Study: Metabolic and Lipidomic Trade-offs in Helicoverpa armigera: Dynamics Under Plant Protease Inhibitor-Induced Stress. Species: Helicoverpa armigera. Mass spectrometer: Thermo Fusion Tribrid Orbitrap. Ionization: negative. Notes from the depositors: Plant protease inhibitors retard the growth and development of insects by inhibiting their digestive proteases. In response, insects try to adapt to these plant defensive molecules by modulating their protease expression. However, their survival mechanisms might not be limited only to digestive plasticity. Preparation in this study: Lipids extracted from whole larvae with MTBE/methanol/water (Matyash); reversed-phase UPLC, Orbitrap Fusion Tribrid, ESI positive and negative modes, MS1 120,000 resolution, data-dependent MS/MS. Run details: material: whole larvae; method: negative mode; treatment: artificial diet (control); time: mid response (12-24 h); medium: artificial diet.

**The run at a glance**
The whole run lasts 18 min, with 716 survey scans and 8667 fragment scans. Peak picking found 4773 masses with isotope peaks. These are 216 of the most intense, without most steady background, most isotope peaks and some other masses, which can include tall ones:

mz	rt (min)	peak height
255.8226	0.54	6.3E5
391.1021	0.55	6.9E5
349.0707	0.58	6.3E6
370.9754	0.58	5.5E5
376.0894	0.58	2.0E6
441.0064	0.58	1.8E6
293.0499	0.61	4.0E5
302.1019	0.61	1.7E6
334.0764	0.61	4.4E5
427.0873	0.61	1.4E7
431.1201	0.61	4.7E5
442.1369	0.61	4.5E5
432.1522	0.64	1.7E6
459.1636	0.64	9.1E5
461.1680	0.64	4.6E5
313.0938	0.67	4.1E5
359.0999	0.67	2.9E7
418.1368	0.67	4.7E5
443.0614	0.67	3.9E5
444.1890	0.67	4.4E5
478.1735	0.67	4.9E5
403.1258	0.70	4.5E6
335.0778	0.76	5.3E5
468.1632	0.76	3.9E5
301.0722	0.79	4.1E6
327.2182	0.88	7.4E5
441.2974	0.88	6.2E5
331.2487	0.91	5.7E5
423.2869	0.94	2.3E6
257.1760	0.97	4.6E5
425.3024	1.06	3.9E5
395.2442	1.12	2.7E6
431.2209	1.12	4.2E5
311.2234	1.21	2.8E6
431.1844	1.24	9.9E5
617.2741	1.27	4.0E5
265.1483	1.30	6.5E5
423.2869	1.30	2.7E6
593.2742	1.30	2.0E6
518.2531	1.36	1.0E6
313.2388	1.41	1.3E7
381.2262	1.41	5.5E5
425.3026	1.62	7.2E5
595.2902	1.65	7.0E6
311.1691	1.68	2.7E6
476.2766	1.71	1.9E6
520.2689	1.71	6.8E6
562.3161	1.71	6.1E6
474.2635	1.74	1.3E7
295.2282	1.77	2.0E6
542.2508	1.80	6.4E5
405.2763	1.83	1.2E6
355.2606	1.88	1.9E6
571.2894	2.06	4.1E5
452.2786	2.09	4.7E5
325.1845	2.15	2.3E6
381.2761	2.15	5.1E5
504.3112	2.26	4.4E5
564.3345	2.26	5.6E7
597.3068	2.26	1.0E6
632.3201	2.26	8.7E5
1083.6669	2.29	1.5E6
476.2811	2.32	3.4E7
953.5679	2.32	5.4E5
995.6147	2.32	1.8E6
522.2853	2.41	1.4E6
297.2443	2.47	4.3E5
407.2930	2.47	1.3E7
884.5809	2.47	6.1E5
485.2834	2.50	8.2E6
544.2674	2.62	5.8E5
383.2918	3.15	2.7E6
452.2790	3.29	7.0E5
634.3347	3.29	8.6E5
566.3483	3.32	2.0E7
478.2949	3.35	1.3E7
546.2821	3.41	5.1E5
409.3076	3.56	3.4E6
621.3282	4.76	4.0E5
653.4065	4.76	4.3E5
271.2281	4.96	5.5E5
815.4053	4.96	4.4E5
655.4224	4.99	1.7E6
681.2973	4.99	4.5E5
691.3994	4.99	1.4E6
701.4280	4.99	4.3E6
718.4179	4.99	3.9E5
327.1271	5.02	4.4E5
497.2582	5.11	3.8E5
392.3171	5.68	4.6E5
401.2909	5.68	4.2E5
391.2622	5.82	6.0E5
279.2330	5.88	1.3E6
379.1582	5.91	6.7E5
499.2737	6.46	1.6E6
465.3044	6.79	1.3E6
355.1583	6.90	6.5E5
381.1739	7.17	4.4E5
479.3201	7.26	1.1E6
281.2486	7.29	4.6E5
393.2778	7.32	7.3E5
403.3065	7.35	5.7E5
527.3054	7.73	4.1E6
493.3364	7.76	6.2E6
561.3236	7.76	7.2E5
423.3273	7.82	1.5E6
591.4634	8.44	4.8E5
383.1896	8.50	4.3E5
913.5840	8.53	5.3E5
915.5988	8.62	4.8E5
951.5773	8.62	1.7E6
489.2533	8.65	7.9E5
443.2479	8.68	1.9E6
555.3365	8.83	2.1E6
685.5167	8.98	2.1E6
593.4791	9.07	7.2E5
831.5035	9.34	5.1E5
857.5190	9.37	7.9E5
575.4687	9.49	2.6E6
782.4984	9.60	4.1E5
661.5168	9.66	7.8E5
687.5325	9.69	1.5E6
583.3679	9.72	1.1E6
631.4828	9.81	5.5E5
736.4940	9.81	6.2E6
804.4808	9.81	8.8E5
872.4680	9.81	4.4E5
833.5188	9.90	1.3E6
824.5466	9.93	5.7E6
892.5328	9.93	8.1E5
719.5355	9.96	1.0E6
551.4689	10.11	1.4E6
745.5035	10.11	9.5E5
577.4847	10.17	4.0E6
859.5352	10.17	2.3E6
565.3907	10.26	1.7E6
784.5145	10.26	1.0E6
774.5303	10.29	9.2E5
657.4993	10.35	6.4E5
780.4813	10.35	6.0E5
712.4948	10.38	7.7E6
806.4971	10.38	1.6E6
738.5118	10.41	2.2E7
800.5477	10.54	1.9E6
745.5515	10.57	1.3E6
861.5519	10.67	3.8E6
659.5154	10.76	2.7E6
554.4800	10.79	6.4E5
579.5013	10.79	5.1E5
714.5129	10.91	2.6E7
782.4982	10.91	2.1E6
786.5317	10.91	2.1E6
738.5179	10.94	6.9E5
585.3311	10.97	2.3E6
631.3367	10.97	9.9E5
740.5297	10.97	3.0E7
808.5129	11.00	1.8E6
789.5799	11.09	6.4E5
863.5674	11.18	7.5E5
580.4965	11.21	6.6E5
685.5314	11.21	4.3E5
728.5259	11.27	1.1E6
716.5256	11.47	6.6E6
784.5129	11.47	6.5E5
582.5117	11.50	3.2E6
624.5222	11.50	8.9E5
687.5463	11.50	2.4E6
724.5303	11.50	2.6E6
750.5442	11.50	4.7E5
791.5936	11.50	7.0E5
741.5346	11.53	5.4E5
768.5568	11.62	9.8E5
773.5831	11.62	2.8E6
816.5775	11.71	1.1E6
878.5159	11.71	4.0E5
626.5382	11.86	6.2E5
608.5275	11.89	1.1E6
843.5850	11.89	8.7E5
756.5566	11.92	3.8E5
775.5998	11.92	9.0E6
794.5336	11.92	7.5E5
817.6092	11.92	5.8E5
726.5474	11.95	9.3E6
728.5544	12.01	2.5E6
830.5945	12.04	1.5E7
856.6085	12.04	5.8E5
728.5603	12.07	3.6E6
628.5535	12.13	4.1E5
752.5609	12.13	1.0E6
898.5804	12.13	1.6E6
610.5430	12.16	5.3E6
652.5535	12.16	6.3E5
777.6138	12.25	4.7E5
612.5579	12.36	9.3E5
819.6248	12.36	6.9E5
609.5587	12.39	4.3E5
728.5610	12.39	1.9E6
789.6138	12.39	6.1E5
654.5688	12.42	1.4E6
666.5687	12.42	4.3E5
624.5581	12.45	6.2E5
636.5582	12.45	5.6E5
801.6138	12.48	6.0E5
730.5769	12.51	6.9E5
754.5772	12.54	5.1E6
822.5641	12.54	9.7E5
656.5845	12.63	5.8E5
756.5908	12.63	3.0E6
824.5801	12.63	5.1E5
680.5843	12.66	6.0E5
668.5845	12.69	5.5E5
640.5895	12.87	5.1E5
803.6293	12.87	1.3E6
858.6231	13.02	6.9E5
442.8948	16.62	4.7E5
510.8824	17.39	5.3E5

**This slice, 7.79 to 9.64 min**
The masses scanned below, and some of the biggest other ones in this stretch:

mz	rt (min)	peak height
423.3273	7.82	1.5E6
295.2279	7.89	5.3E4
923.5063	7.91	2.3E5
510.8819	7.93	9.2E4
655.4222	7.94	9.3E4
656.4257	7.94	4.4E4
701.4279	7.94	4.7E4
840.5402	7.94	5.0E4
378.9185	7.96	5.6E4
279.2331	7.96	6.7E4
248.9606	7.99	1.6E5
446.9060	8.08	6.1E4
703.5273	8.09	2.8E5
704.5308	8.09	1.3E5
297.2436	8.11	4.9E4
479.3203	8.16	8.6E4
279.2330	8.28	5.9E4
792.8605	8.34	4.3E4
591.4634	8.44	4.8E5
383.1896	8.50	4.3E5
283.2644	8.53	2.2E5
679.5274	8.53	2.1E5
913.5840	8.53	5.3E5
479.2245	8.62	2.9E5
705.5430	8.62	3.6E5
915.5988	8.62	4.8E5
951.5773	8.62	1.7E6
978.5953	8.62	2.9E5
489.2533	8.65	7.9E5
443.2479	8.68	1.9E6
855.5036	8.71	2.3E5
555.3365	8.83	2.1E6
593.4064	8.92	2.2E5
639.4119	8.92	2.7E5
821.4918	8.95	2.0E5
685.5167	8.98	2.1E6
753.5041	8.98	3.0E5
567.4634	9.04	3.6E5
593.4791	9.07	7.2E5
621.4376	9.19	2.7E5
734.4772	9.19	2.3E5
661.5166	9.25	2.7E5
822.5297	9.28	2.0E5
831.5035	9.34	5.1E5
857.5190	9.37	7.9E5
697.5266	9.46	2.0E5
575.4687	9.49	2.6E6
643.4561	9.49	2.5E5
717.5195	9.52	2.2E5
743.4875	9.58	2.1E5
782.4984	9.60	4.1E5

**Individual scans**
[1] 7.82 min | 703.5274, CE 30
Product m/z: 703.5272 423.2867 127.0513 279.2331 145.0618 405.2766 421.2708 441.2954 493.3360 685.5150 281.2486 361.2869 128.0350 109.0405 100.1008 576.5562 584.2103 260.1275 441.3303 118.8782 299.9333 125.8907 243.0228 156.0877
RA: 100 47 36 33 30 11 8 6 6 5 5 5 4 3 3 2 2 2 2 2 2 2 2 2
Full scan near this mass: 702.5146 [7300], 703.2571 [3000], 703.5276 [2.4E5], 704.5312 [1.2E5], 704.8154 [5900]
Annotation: Best ion formula, uncertain: C41H71N2O7-.
Peaks: 109.0405 = C5H5N2O- | 127.0513 = C5H7N2O2- | 128.0350 = C5H6NO3- | 145.0618 = C5H9N2O3- | 279.2331 = C18H31O2- | 281.2486 = C18H33O2- | 361.2869 = C22H37N2O2- | 405.2766 = C23H37N2O4- | 421.2708 = C23H37N2O5- | 423.2867 = C23H39N2O5- | 441.2954 = C23H41N2O6- | 685.5150 = C41H69N2O6- | 703.5272 = C41H71N2O7- precursor

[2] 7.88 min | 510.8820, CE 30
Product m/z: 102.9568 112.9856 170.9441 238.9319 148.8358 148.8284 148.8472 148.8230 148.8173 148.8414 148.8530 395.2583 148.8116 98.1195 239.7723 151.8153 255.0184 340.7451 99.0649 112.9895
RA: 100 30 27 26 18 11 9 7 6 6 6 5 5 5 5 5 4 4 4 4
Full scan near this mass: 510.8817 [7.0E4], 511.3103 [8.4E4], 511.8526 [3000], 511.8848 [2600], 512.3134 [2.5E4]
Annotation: Reads as inorganic or metal-containing ion. The spectrum may be mixed.

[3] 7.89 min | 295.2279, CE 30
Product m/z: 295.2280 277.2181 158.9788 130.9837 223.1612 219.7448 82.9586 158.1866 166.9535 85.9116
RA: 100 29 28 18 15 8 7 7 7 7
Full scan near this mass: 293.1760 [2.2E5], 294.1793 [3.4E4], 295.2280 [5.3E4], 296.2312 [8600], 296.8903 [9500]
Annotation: Ion formula C18H31O3-; adduct and structure open.

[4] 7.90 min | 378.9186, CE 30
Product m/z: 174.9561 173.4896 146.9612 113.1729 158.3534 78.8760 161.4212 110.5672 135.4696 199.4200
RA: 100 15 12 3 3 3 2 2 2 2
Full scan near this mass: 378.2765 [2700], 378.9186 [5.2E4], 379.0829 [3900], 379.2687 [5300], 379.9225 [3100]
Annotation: Reads as inorganic or metal-containing ion. This scan alone may not settle the call.

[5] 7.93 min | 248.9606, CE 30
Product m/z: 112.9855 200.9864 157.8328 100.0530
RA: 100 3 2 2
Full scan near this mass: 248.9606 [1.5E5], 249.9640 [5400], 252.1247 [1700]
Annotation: Reads as inorganic or metal-containing ion.

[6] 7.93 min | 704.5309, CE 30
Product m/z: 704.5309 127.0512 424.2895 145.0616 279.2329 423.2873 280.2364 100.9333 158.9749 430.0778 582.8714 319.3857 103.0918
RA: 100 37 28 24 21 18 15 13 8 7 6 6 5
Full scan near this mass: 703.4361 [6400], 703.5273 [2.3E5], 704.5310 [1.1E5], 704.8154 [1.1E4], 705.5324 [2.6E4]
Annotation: Best ion formula, uncertain: C41H71N2O7-. What was isolated is the M+1 isotope of that ion.

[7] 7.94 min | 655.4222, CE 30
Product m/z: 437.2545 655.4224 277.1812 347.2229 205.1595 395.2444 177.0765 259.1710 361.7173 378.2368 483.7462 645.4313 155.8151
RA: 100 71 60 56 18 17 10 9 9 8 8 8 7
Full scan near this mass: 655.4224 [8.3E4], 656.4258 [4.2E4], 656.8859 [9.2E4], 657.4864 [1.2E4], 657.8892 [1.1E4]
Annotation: [M-H]- of C39H60O8; a weak lead is CC(C)(C)c1cc(CCC(=O)OCC(CO)(CO)COC(=O)CCc2cc(C(C)(C)C)c(O)c(C(C)(C)C)c2)cc(C(C)(C)C)c1O or something close to it. Class: Benzene and substituted derivatives.
Peaks: 177.0765 = C7H13O5- | 205.1595 = C14H21O- | 259.1710 = C17H23O2- | 277.1812 = C17H25O3- | 347.2229 = C21H31O4- | 395.2444 = C22H35O6- | 437.2545 = C24H37O7- | 655.4224 = C39H59O8- precursor
Possible structures for C39H60O8 [M-H]- (probability): CC(C)(C)c1cc(CCC(=O)OCC(CO)(CO)COC(=O)CCc2cc(C(C)(C)C)c(O)c(C(C)(C)C)c2)cc(C(C)(C)C)c1O, p=0.38 | something else, p=0.62

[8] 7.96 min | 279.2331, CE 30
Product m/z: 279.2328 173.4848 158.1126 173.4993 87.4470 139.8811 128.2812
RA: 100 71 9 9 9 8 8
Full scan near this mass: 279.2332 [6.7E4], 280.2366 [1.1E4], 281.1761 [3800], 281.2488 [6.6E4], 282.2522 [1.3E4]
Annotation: Best ion formula, uncertain: C18H31O2-. This scan alone may not settle the call.

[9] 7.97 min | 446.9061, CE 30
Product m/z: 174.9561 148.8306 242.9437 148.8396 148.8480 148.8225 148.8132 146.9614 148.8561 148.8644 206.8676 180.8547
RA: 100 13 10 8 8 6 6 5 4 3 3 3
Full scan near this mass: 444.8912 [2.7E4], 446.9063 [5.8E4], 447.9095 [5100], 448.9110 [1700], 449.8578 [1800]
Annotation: Reads as inorganic or metal-containing ion.

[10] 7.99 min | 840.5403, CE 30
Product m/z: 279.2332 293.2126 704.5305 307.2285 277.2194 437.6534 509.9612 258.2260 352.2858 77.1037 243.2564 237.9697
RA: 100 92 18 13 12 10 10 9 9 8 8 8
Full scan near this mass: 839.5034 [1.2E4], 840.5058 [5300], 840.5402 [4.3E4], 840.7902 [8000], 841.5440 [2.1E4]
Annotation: Likely the lipid PC 36:5;O (C44H78NO9P, [M+HCOO]-).
Peaks: 279.2332 = C18H31O2- | 293.2126 = C18H29O3- | 307.2285 = C19H31O3- | 352.2858 = C21H38NO3-

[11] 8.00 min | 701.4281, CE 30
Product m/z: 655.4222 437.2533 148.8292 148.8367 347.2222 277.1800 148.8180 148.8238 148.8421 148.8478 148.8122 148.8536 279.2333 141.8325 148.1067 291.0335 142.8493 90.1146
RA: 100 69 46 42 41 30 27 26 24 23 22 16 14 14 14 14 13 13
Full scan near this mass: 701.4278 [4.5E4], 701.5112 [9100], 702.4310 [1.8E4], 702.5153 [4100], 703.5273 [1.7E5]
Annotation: Elutes with scan 7, and together they fit one molecule, C39H60O8, as [M-H]- there and [M+HCOO]- here. So this ion is probably C40H61O10-.

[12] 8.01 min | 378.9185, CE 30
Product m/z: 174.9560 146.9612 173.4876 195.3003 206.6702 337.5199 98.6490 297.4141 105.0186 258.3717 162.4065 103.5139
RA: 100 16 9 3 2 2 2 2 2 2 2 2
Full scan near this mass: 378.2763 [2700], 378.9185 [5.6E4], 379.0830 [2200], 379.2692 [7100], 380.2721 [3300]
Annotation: Reads as inorganic or metal-containing ion. This scan alone may not settle the call.

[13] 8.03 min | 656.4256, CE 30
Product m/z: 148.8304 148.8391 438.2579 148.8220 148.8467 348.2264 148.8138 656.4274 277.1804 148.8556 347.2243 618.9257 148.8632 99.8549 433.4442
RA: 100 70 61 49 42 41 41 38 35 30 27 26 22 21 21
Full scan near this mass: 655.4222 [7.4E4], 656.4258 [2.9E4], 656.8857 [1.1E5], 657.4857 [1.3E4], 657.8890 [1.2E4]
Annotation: Ion formula C39H59O8-; adduct and structure open. What was isolated is the M+1 isotope of that ion. The spectrum may be mixed.

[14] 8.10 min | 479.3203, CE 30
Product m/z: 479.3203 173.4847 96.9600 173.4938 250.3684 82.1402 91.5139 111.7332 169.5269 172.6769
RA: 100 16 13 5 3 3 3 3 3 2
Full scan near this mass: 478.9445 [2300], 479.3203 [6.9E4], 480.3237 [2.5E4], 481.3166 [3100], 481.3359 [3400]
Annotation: Best ion formula, uncertain: C28H47O4S-. This scan alone may not settle the call.

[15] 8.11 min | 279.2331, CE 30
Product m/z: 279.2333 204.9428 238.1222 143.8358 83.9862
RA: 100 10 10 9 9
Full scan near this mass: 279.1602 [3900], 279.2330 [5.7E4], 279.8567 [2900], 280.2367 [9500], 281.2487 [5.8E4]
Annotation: Best ion formula, uncertain: C18H31O2-. May be an in-source fragment.

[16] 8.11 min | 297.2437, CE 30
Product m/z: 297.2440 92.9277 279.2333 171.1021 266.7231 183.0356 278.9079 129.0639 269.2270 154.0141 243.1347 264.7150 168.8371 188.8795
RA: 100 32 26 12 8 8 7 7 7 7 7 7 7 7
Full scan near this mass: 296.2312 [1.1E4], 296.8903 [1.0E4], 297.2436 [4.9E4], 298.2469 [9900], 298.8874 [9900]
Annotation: Best ion formula, uncertain: C18H33O3-.

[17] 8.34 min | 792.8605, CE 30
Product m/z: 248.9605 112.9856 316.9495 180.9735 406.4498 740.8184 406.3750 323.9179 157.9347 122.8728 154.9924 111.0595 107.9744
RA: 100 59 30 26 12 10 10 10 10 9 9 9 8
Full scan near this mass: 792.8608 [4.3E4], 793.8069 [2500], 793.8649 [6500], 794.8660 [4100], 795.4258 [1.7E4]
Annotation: Likely salt cluster ion: C12H8O20F6Na9-.

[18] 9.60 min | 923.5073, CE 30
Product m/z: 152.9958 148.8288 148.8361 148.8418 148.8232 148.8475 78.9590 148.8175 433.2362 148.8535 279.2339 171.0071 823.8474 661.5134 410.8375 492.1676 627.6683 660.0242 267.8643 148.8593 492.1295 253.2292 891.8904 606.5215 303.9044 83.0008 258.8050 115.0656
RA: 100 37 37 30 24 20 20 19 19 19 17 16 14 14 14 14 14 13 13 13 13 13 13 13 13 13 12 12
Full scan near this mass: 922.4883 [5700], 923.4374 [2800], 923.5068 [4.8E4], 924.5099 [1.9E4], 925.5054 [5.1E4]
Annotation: Ion C45H81O15P2-, likely [M+CH3COO]- of C43H78O13P2; structure open. Much of the strong signal is not assigned to this ion.

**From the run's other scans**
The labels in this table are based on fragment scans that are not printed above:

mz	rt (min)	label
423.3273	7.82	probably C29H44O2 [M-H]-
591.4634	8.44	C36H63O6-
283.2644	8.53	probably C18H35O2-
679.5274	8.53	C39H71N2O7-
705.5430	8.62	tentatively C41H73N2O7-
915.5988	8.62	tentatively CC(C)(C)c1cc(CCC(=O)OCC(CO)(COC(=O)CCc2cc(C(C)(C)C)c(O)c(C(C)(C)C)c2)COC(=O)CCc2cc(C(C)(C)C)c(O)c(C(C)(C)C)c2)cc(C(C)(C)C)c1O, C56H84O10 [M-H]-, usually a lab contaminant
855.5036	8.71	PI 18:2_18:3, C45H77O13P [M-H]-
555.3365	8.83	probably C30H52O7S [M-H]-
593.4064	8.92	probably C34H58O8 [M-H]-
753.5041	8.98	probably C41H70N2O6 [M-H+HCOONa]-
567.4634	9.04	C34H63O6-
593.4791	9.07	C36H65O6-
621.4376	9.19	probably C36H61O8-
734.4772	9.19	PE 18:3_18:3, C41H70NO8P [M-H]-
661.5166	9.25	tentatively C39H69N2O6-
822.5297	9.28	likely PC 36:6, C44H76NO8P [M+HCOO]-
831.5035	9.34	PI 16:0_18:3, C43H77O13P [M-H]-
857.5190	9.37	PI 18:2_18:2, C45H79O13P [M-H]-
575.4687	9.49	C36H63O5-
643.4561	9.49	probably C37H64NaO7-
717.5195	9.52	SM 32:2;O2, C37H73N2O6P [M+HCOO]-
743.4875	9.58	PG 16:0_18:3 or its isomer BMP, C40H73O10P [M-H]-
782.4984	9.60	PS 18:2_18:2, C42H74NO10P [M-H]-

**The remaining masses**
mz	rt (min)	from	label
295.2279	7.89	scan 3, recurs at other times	probably C18H31O3- (perhaps background, or a peak's tail)
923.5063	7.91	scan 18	probably C43H78O13P2 [M+CH3COO]- (the spectrum may be mixed)
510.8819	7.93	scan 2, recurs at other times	probably an inorganic or metal-containing ion (perhaps background, or a peak's tail)
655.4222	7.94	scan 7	tentatively CC(C)(C)c1cc(CCC(=O)OCC(CO)(CO)COC(=O)CCc2cc(C(C)(C)C)c(O)c(C(C)(C)C)c2)cc(C(C)(C)C)c1O or an isomer, C39H60O8 [M-H]-, usually a lab contaminant
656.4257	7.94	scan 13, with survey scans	probably an isotope peak of 655.4222
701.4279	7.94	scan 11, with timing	probably [M+HCOO]- of the molecule that gives 655.4222 (C39H60O8), usually a lab contaminant
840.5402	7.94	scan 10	likely PC 36:5;O, C44H78NO9P [M+HCOO]-
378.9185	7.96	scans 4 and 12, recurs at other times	probably an inorganic or metal-containing ion (perhaps background, or a peak's tail)
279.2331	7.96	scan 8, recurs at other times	tentatively C18H31O2- (perhaps background, or a peak's tail)
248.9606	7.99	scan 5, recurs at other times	probably an inorganic or metal-containing ion (perhaps background, or a peak's tail)
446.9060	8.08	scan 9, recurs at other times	probably an inorganic or metal-containing ion (perhaps background, or a peak's tail)
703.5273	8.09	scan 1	tentatively C41H71N2O7-
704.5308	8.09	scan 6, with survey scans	probably an isotope peak of 703.5273
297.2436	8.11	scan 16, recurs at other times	tentatively C18H33O3- (perhaps background, or a peak's tail)
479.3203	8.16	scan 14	tentatively C28H47O4S-
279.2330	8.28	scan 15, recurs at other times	tentatively C18H31O2- (perhaps background, or a peak's tail)
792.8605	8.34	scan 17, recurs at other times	probably a salt cluster ion (perhaps background, or a peak's tail)
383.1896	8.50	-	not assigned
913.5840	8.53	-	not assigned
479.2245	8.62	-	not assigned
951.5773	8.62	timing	probably [M+Cl]- of the molecule that gives 915.5988 (C56H84O10), usually a lab contaminant
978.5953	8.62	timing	probably [M+NO3]- of the molecule that gives 915.5988 (C56H84O10), usually a lab contaminant
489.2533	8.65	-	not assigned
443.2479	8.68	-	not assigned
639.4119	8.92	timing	probably [M+HCOO]- of the molecule that gives 593.4064 (C34H58O8)
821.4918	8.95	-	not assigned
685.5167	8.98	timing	probably [M-H]- of the molecule that gives 753.5041 (C41H70N2O6)
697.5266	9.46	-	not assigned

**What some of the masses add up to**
- At 7.94 min, 2 masses probably come from one molecule, tentatively CC(C)(C)c1cc(CCC(=O)OCC(CO)(CO)COC(=O)CCc2cc(C(C)(C)C)c(O)c(C(C)(C)C)c2)cc(C(C)(C)C)c1O or an isomer (C39H60O8), usually a lab contaminant: 655.4222 [M-H]- and 701.4279 [M+HCOO]-.
- At 8.62 min, 3 masses probably come from one molecule, tentatively CC(C)(C)c1cc(CCC(=O)OCC(CO)(COC(=O)CCc2cc(C(C)(C)C)c(O)c(C(C)(C)C)c2)COC(=O)CCc2cc(C(C)(C)C)c(O)c(C(C)(C)C)c2)cc(C(C)(C)C)c1O (C56H84O10), usually a lab contaminant: 915.5988 [M-H]-, 951.5773 [M+Cl]- and 978.5953 [M+NO3]-.
- At 8.92 min, 2 masses probably come from one molecule, C34H58O8: 593.4064 [M-H]- and 639.4119 [M+HCOO]-.
- At 8.98 min, 2 masses probably come from one molecule, C41H70N2O6: 753.5041 [M-H+HCOONa]- and 685.5167 [M-H]-.